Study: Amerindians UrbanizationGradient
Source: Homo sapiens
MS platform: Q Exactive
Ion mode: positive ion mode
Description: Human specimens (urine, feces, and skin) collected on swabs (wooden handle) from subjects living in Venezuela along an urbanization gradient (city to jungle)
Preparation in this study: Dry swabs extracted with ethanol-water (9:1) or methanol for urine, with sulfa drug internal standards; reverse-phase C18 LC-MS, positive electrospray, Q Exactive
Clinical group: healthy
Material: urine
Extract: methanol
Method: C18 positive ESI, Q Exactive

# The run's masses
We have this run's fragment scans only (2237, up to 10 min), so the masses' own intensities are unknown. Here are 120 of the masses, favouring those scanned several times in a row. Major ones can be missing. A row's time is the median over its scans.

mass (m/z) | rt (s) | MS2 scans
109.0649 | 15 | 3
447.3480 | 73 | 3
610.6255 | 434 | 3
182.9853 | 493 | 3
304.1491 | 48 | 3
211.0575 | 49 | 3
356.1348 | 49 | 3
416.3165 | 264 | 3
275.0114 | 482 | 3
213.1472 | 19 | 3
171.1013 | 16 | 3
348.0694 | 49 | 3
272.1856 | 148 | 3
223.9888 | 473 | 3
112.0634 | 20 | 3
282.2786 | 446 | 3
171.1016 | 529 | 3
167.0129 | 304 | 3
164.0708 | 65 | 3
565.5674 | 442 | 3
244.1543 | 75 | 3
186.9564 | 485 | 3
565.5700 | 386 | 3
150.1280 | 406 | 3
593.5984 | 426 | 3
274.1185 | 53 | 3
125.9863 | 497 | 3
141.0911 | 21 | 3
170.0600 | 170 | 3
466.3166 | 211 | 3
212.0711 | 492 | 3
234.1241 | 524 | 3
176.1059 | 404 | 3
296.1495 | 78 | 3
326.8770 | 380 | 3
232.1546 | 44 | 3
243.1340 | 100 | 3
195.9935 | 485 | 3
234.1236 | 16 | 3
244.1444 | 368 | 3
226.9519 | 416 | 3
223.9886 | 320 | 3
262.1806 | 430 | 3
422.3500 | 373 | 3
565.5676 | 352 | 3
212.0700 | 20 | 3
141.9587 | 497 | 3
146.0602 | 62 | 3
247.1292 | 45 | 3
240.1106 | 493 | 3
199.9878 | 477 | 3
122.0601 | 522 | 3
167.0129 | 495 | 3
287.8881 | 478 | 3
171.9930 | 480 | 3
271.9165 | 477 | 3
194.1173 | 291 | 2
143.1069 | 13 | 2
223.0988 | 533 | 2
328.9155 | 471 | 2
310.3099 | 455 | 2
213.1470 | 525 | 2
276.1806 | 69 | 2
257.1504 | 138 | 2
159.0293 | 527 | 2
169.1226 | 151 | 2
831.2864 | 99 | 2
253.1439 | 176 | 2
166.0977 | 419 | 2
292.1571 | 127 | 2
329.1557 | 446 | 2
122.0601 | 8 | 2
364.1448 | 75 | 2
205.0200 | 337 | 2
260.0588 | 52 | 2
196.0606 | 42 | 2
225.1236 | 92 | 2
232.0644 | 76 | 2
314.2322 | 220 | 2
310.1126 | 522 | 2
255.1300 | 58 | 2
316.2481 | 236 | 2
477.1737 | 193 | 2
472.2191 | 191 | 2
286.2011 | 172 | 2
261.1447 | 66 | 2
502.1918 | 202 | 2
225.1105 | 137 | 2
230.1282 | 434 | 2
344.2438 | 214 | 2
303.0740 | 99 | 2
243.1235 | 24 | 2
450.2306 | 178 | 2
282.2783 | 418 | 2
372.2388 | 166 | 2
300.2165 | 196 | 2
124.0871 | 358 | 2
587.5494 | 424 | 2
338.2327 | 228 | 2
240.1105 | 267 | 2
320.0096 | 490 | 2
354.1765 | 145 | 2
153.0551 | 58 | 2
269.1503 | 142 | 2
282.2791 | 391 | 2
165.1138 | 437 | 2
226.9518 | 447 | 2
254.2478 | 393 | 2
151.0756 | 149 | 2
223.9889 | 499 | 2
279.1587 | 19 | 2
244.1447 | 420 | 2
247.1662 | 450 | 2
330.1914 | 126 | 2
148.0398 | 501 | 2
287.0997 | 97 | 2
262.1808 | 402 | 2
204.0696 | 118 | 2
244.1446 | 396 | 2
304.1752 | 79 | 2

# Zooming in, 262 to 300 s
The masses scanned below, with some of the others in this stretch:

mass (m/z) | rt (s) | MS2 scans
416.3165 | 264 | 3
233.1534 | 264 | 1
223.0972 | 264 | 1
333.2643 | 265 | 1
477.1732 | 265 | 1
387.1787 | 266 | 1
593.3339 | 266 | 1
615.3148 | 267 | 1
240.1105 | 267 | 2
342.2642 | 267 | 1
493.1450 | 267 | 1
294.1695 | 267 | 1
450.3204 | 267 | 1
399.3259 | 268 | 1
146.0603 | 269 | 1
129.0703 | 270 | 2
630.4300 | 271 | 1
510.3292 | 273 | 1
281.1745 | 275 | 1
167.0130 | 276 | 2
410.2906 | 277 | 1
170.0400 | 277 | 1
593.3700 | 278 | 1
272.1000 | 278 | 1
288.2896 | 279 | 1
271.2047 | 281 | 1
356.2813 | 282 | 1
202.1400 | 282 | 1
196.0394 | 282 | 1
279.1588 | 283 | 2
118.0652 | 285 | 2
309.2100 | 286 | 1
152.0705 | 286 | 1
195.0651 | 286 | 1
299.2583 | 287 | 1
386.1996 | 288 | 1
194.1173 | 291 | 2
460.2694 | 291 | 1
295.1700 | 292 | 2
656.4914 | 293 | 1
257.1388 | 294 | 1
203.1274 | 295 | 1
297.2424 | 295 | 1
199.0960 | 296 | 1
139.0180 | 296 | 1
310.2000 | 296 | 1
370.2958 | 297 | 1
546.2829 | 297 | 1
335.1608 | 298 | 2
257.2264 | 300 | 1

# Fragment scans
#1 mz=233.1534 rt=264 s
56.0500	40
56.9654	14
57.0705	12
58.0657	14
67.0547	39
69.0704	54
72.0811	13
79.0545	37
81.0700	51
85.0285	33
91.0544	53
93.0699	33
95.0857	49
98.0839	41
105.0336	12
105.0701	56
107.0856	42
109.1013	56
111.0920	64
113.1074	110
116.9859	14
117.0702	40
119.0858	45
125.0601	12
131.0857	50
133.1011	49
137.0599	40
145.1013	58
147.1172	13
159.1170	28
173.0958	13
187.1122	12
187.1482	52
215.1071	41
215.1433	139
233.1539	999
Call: Likely formula C15H20O2 ([M+H]+, ion C15H21O2+).
Assigned peaks: 57.0705: C4H9+ (loss of C11H12O2) | 67.0547: C5H7+ (loss of C10H14O2) | 69.0704: C5H9+ (loss of C10H12O2) | 79.0545: C6H7+ (loss of C9H14O2) | 81.0700: C6H9+ (loss of C9H12O2) | 85.0285: C4H5O2+ (loss of C11H16) | 91.0544: C7H7+ (loss of C8H14O2) | 93.0699: C7H9+ (loss of C8H12O2) | 95.0857: C7H11+ (loss of C8H10O2) | 105.0336: C7H5O+ (loss of C8H16O) | 105.0701: C8H9+ (loss of C7H12O2) | 107.0856: C8H11+ (loss of C7H10O2) | 109.1013: C8H13+ (loss of C7H8O2) | 117.0702: C9H9+ (loss of C6H12O2) | 119.0858: C9H11+ (loss of C6H10O2) | 125.0601: C7H9O2+ (loss of C8H12) | 131.0857: C10H11+ (loss of C5H10O2) | 133.1011: C10H13+ (loss of C5H8O2) | 137.0599: C8H9O2+ (loss of C7H12) | 145.1013: C11H13+ (loss of C4H8O2) | 147.1172: C11H15+ (loss of C4H6O2) | 159.1170: C12H15+ (loss of C3H6O2) | 173.0958: C12H13O+ (loss of C3H8O) | 187.1122: C13H15O+ (loss of C2H6O) | 187.1482: C14H19+ (loss of CH2O2) | 215.1433: C15H19O+ (loss of H2O) | 233.1539: C15H21O2+ precursor
Ranked candidates for C15H20O2 [M+H]+: C=C1C(=O)OC2CC3(C)CCCC(=C)C3CC12 18% | none of these 82%

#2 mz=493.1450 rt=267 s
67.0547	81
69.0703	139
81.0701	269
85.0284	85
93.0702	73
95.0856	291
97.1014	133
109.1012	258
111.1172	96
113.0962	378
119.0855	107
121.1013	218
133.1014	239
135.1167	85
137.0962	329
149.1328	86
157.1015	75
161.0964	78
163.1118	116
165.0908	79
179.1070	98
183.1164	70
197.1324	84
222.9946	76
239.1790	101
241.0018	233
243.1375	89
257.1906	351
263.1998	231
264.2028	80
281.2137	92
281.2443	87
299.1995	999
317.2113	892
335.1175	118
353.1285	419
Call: Fragments with one fitting formula: 157.1015 C12H13+, 149.1328 C11H17+, 135.1167 C10H15+, 133.1014 C10H13+, 121.1013 C9H13+, 119.0855 C9H11+, 111.1172 C8H15+, 109.1012 C8H13+, 97.1014 C7H13+, 95.0856 C7H11+, 93.0702 C7H9+, 85.0284 C4H5O2+, 81.0701 C6H9+, 69.0703 C5H9+, 67.0547 C5H7+.

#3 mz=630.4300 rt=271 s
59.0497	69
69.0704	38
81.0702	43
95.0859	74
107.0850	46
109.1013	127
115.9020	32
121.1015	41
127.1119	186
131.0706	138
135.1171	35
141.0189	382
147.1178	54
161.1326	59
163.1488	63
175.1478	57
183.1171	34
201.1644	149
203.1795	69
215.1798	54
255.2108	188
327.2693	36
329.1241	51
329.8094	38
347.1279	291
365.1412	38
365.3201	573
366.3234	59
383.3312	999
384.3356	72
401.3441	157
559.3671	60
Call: Fragments with one fitting formula: 163.1488 C12H19+, 161.1326 C12H17+, 147.1178 C11H15+, 141.0189 C6H5O4+, 109.1013 C8H13+, 95.0859 C7H11+, 59.0497 C3H7O+.

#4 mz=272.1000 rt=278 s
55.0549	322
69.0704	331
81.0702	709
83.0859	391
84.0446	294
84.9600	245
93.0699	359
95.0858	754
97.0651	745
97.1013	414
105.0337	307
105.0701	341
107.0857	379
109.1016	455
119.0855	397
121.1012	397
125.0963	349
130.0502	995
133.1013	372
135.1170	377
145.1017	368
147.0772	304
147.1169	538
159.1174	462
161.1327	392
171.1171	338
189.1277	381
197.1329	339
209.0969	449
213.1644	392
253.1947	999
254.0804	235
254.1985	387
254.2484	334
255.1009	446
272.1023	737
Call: Fragments with one fitting formula: 130.0502 C5H8NO3+, 121.1012 C9H13+, 119.0855 C9H11+, 109.1016 C8H13+, 107.0857 C8H11+, 105.0701 C8H9+, 97.1013 C7H13+, 97.0651 C6H9O+, 95.0858 C7H11+, 93.0699 C7H9+, 84.0446 C4H6NO+, 83.0859 C6H11+, 81.0702 C6H9+, 69.0704 C5H9+, 55.0549 C4H7+.

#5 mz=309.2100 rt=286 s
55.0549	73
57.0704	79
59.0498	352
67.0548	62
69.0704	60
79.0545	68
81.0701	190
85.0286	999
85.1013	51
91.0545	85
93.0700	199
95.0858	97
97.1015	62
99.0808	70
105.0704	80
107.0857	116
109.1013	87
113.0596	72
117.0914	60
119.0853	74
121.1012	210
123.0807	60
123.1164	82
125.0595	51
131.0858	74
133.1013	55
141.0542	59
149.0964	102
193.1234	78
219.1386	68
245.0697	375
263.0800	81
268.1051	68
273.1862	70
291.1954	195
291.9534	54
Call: Fragments with one fitting formula: 133.1013 C10H13+, 131.0858 C10H11+, 123.1164 C9H15+, 121.1012 C9H13+, 119.0853 C9H11+, 117.0914 C6H13O2+, 109.1013 C8H13+, 107.0857 C8H11+, 105.0704 C8H9+, 99.0808 C6H11O+, 97.1015 C7H13+, 95.0858 C7H11+, 93.0700 C7H9+, 91.0545 C7H7+, 85.1013 C6H13+, 85.0286 C4H5O2+, 81.0701 C6H9+, 79.0545 C6H7+, 69.0704 C5H9+, 67.0548 C5H7+, 59.0498 C3H7O+, 57.0704 C4H9+, 55.0549 C4H7+.

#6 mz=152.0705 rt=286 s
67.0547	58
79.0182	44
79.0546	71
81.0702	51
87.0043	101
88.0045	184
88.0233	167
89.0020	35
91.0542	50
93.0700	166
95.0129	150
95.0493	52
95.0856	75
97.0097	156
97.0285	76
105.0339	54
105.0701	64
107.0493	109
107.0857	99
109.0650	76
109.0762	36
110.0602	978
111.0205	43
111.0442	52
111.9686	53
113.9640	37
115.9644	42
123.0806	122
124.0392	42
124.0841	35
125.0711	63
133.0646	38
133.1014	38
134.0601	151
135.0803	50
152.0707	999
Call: Likely formula C8H9NO2 ([M+H]+, ion C8H10NO2+).
Assigned peaks: 67.0547: C5H7+ (loss of C3H3NO2) | 79.0182: C5H3O+ (loss of C3H7NO) | 79.0546: C6H7+ (loss of C2H3NO2) | 81.0702: C6H9+ (loss of C2HNO2) | 91.0542: C7H7+ (loss of CH3NO2) | 93.0700: C7H9+ (loss of CHNO2) | 95.0129: C5H3O2+ (loss of C3H7N) | 95.0493: C6H7O+ (loss of C2H3NO) | 97.0285: C5H5O2+ (loss of C3H5N) | 105.0339: C7H5O+ (loss of CH5NO) | 107.0493: C7H7O+ (loss of CH3NO) | 109.0650: C7H9O+ (loss of HNCO) | 110.0602: C6H8NO+ (loss of C2H2O) | 111.0442: C6H7O2+ (loss of C2H3N) | 124.0392: C6H6NO2+ (loss of C2H4) | 134.0601: C8H8NO+ (loss of H2O) | 152.0707: C8H10NO2+ precursor
Ranked candidates for C8H9NO2 [M+H]+: Acetaminophen, CC(=O)Nc1ccc(O)cc1 36% | none of these 64%

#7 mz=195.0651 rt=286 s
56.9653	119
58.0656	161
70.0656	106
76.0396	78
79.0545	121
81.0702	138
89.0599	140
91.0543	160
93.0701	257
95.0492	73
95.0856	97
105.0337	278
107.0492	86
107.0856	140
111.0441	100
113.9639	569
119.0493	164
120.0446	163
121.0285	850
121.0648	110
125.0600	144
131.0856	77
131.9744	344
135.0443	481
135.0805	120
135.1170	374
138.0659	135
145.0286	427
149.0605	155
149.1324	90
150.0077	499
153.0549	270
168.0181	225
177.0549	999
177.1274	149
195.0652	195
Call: Neutral losses: H2O to 177.0549, C2H2O to 153.0549, C2H7N to 150.0077, C2H4O2 to 135.0443. Fragments with one fitting formula: 138.0659 C6H8N3O+, 107.0856 C8H11+, 93.0701 C7H9+, 91.0543 C7H7+, 89.0599 C4H9O2+, 81.0702 C6H9+, 79.0545 C6H7+, 76.0396 C2H6NO2+, 58.0656 C3H8N+.

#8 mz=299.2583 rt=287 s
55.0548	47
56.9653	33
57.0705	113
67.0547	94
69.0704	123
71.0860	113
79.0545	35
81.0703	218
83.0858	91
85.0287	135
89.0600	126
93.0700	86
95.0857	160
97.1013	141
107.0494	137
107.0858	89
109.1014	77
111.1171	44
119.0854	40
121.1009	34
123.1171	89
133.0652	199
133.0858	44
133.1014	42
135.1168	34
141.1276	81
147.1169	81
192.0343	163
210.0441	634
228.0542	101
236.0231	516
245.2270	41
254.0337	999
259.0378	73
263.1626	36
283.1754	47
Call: Likely formula C18H34O3 ([M+H]+, ion C18H35O3+). Much of the strong signal is not assigned to this ion.

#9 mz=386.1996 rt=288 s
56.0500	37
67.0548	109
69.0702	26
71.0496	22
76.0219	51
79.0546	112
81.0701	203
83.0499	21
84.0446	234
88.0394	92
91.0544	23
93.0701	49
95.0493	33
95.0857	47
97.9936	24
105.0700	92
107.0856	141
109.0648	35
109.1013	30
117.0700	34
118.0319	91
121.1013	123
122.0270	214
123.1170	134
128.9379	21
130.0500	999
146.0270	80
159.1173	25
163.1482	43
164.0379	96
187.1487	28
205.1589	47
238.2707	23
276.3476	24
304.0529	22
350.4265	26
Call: Likely formula C19H31NO5S ([M+H]+, ion C19H32NO5S+).
Assigned peaks: 67.0548: C5H7+ | 76.0219: C2H6NS+ | 79.0546: C6H7+ | 81.0701: C6H9+ | 84.0446: C4H6NO+ | 88.0394: C3H6NO2+ | 93.0701: C7H9+ | 95.0857: C7H11+ | 105.0700: C8H9+ | 107.0856: C8H11+ | 118.0319: C4H8NOS+ | 121.1013: C9H13+ | 122.0270: C3H8NO2S+ | 123.1170: C9H15+ | 130.0500: C5H8NO3+ | 146.0270: C5H8NO2S+ | 163.1482: C12H19+ | 164.0379: C5H10NO3S+ | 205.1589: C14H21O+ (loss of C5H11NO4S)

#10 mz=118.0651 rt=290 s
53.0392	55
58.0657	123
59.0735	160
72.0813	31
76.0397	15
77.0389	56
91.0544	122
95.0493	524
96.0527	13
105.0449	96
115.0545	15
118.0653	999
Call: Ion formula C8H8N+; adduct and structure open.

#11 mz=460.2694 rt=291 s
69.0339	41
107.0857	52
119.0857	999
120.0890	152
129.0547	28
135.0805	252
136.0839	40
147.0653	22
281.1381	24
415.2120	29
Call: Ion formula probably C26H38NO6+. A better scan would help confirm this.
Assigned peaks: 69.0339: C4H5O+ | 107.0857: C8H11+ | 119.0857: C9H11+ | 135.0805: C9H11O+

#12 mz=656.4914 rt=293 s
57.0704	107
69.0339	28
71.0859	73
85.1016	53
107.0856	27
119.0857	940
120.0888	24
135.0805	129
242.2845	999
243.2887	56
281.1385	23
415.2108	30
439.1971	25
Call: Formula candidates: C37H70NO6S+, score 0.32; C40H66NO6+, score 0.20. Fragments with one fitting formula: 119.0857 C9H11+, 85.1016 C6H13+, 71.0859 C5H11+, 57.0704 C4H9+.

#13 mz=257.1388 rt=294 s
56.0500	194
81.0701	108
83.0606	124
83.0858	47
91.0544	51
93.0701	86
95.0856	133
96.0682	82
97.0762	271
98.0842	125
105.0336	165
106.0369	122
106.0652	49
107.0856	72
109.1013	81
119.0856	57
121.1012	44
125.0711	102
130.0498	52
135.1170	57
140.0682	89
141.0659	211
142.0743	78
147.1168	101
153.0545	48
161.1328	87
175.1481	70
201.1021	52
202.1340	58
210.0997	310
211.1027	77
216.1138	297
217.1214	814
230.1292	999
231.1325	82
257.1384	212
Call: Ion formula probably C13H21O5+. This spectrum alone may not be enough to confirm it. Much of the strong signal is not assigned to this ion.

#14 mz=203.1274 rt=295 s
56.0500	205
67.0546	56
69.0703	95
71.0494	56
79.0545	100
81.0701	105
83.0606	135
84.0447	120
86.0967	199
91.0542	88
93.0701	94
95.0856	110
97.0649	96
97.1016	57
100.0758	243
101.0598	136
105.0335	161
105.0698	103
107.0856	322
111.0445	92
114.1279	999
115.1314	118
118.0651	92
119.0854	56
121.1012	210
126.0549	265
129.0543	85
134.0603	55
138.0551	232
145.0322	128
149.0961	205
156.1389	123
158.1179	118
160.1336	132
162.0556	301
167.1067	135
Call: Neutral losses: 2 H2O to 167.1067, 3 H2O to 149.0961. Fragments with one fitting formula: 118.0651 C8H8N+, 97.1016 C7H13+, 95.0856 C7H11+, 86.0967 C5H12N+, 83.0606 C4H7N2+, 81.0701 C6H9+, 71.0494 C4H7O+, 69.0703 C5H9+, 67.0546 C5H7+, 56.0500 C3H6N+.

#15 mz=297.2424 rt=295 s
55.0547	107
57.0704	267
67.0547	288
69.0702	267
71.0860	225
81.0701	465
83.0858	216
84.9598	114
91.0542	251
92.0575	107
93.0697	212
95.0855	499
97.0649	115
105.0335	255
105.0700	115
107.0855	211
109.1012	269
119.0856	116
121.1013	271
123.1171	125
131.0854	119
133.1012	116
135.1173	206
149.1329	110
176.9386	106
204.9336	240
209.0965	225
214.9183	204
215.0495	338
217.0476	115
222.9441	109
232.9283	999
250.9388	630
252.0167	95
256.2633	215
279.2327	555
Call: Ion formula C18H33O3+; adduct and structure open.
Assigned peaks: 55.0547: C4H7+ | 57.0704: C4H9+ | 67.0547: C5H7+ | 69.0702: C5H9+ | 71.0860: C5H11+ | 81.0701: C6H9+ | 83.0858: C6H11+ | 91.0542: C7H7+ | 93.0697: C7H9+ | 95.0855: C7H11+ | 97.0649: C6H9O+ | 105.0335: C7H5O+ | 105.0700: C8H9+ | 107.0855: C8H11+ (loss of C10H22O3) | 109.1012: C8H13+ (loss of C10H20O3) | 119.0856: C9H11+ | 121.1013: C9H13+ (loss of C9H20O3) | 123.1171: C9H15+ (loss of C9H18O3) | 131.0854: C10H11+ | 133.1012: C10H13+ | 135.1173: C10H15+ (loss of C8H18O3) | 149.1329: C11H17+ (loss of C7H16O3) | 279.2327: C18H31O2+ (loss of H2O)

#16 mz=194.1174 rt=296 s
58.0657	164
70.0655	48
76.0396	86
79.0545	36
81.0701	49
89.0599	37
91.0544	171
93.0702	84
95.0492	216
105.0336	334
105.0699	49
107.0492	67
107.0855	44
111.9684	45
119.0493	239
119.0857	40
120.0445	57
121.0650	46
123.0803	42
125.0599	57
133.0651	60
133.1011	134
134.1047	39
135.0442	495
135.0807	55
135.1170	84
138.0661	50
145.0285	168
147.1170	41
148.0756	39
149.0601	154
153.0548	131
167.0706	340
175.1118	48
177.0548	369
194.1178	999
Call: Ion formula probably C11H16NO2+.
Assigned peaks: 58.0657: C3H8N+ (loss of C8H8O2) | 70.0655: C4H8N+ (loss of C7H8O2) | 76.0396: C2H6NO2+ (loss of C9H10) | 79.0545: C6H7+ (loss of C5H9NO2) | 81.0701: C6H9+ (loss of C5H7NO2) | 91.0544: C7H7+ (loss of C4H9NO2) | 93.0702: C7H9+ (loss of C4H7NO2) | 95.0492: C6H7O+ (loss of C5H9NO) | 105.0336: C7H5O+ (loss of C4H11NO) | 105.0699: C8H9+ (loss of C3H7NO2) | 107.0492: C7H7O+ (loss of C4H9NO) | 107.0855: C8H11+ (loss of C3H5NO2) | 119.0493: C8H7O+ (loss of C3H9NO) | 119.0857: C9H11+ (loss of C2H5NO2) | 120.0445: C7H6NO+ (loss of C4H10O) | 121.0650: C8H9O+ (loss of C3H7NO) | 123.0803: C8H11O+ (loss of C3H5NO) | 125.0599: C7H9O2+ (loss of C4H7N) | 133.0651: C9H9O+ (loss of C2H7NO) | 133.1011: C10H13+ (loss of CH3NO2) | 135.0442: C8H7O2+ (loss of C3H9N) | 135.0807: C9H11O+ (loss of C2H5NO) | 135.1170: C10H15+ (loss of CHNO2) | 148.0756: C9H10NO+ (loss of C2H6O) | 149.0601: C9H9O2+ (loss of C2H7N) | 194.1178: C11H16NO2+ precursor

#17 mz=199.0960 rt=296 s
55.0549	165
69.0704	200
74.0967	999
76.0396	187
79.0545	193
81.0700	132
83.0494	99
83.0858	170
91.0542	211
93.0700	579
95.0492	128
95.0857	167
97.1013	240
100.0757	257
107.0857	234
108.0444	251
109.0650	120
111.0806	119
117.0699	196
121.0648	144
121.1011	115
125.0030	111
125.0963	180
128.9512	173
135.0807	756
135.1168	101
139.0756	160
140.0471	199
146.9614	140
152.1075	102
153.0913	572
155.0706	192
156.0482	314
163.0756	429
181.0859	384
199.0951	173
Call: Likely formula C10H14O4 ([M+H]+, ion C10H15O4+).
Assigned peaks: 55.0549: C4H7+ (loss of C6H8O4) | 69.0704: C5H9+ (loss of C5H6O4) | 79.0545: C6H7+ (loss of C4H8O4) | 81.0700: C6H9+ (loss of C4H6O4) | 83.0494: C5H7O+ (loss of C5H8O3) | 83.0858: C6H11+ (loss of C4H4O4) | 91.0542: C7H7+ (loss of C3H8O4) | 93.0700: C7H9+ (loss of C3H6O4) | 95.0492: C6H7O+ (loss of C4H8O3) | 95.0857: C7H11+ (loss of C3H4O4) | 97.1013: C7H13+ (loss of C3H2O4) | 107.0857: C8H11+ (loss of C2H4O4) | 109.0650: C7H9O+ (loss of C3H6O3) | 111.0806: C7H11O+ (loss of C3H4O3) | 117.0699: C9H9+ | 121.0648: C8H9O+ (loss of C2H6O3) | 121.1011: C9H13+ (loss of CH2O4) | 125.0963: C8H13O+ (loss of C2H2O3) | 135.0807: C9H11O+ (loss of CH2O2 + H2O) | 139.0756: C8H11O2+ (loss of C2H4O2) | 140.0471: C7H8O3+• | 153.0913: C9H13O2+ (loss of CH2O2) | 155.0706: C8H11O3+ (loss of C2H4O) | 163.0756: C10H11O2+ (loss of 2 H2O) | 181.0859: C10H13O3+ (loss of H2O) | 199.0951: C10H15O4+ precursor

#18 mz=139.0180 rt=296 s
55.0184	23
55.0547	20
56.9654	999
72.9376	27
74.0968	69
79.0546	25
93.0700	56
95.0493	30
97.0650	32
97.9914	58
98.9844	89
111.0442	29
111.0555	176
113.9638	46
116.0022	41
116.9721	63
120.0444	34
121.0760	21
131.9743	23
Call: Probably not a sample metabolite as such: calcium adduct ion, CaC4H7N2O+.

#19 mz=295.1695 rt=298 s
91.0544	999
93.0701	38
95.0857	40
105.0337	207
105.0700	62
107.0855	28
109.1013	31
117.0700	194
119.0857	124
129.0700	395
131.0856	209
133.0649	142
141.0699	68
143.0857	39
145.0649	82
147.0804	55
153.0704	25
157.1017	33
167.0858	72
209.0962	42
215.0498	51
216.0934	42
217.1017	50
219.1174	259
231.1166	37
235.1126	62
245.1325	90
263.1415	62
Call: Ion formula probably C20H23O2+.
Assigned peaks: 91.0544: C7H7+ | 95.0857: C7H11+ | 105.0337: C7H5O+ (loss of C13H18O) | 105.0700: C8H9+ (loss of C12H14O2) | 117.0700: C9H9+ (loss of C11H14O2) | 119.0857: C9H11+ (loss of C11H12O2) | 129.0700: C10H9+ (loss of C10H14O2) | 131.0856: C10H11+ (loss of C10H12O2) | 133.0649: C9H9O+ (loss of C11H14O) | 141.0699: C11H9+ (loss of C9H14O2) | 145.0649: C10H9O+ (loss of C10H14O) | 147.0804: C10H11O+ (loss of C10H12O) | 167.0858: C13H11+ (loss of C7H12O2) | 209.0962: C15H13O+ (loss of C5H10O) | 217.1017: C17H13+ | 219.1174: C17H15+ (loss of C3H8O2) | 235.1126: C17H15O+ (loss of C3H8O) | 245.1325: C19H17+

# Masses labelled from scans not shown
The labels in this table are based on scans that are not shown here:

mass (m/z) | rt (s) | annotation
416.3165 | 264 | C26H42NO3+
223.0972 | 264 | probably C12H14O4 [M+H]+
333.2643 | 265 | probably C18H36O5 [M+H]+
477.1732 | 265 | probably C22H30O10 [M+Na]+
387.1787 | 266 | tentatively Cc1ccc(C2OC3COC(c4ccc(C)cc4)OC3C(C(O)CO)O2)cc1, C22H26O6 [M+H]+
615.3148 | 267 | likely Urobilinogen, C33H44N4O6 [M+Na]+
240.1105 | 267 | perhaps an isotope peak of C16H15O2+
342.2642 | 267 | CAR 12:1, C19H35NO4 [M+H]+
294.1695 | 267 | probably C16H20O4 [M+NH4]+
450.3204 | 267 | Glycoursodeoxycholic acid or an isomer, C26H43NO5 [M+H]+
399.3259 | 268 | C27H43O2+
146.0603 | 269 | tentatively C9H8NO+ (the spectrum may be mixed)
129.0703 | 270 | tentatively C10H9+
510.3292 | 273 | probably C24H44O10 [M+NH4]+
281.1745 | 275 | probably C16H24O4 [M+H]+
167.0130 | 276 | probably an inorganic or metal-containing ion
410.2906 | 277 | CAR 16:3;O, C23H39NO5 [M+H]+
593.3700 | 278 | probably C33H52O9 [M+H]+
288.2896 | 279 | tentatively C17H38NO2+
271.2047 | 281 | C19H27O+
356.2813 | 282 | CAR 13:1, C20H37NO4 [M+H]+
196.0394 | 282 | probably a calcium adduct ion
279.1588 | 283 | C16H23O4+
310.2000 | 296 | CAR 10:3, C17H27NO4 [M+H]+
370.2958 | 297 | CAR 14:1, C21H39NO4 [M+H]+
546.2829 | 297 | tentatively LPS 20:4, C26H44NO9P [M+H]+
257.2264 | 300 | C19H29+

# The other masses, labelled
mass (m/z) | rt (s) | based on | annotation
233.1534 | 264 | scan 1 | probably C15H20O2 [M+H]+
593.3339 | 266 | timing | probably [M+H]+ of the molecule that gives 615.3148 (likely Urobilinogen)
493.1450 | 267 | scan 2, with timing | probably [M+K]+ of the molecule that gives 477.1732 (C22H30O10)
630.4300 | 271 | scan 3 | not assigned
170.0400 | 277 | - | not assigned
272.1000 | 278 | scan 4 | not assigned
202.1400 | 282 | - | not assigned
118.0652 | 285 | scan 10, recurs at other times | probably C8H8N+ (perhaps background, or a peak's tail)
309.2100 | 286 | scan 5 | not assigned
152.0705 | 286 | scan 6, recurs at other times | probably C8H9NO2 [M+H]+ (perhaps background, or a peak's tail)
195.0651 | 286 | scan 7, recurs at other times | not assigned (perhaps background, or a peak's tail)
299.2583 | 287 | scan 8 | probably C18H34O3 [M+H]+ (the spectrum may be mixed)
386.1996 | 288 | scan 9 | probably C19H31NO5S [M+H]+
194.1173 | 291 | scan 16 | tentatively C11H16NO2+
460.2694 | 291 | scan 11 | tentatively C26H38NO6+
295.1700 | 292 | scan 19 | tentatively C20H23O2+
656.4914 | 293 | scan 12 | not assigned
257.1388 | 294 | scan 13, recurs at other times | tentatively C13H21O5+ (the spectrum may be mixed) (perhaps background, or a peak's tail)
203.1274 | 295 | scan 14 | not assigned
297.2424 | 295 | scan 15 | C18H33O3+
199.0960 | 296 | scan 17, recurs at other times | probably C10H14O4 [M+H]+ (perhaps background, or a peak's tail)
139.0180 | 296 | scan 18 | probably a calcium adduct ion
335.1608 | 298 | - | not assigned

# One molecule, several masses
- At 265 s, 2 masses probably come from one molecule, C22H30O10: 477.1732 [M+Na]+ and 493.1450 [M+K]+.
- At 267 s, 2 masses probably come from one molecule, likely Urobilinogen (C33H44N4O6): 615.3148 [M+Na]+ and 593.3339 [M+H]+.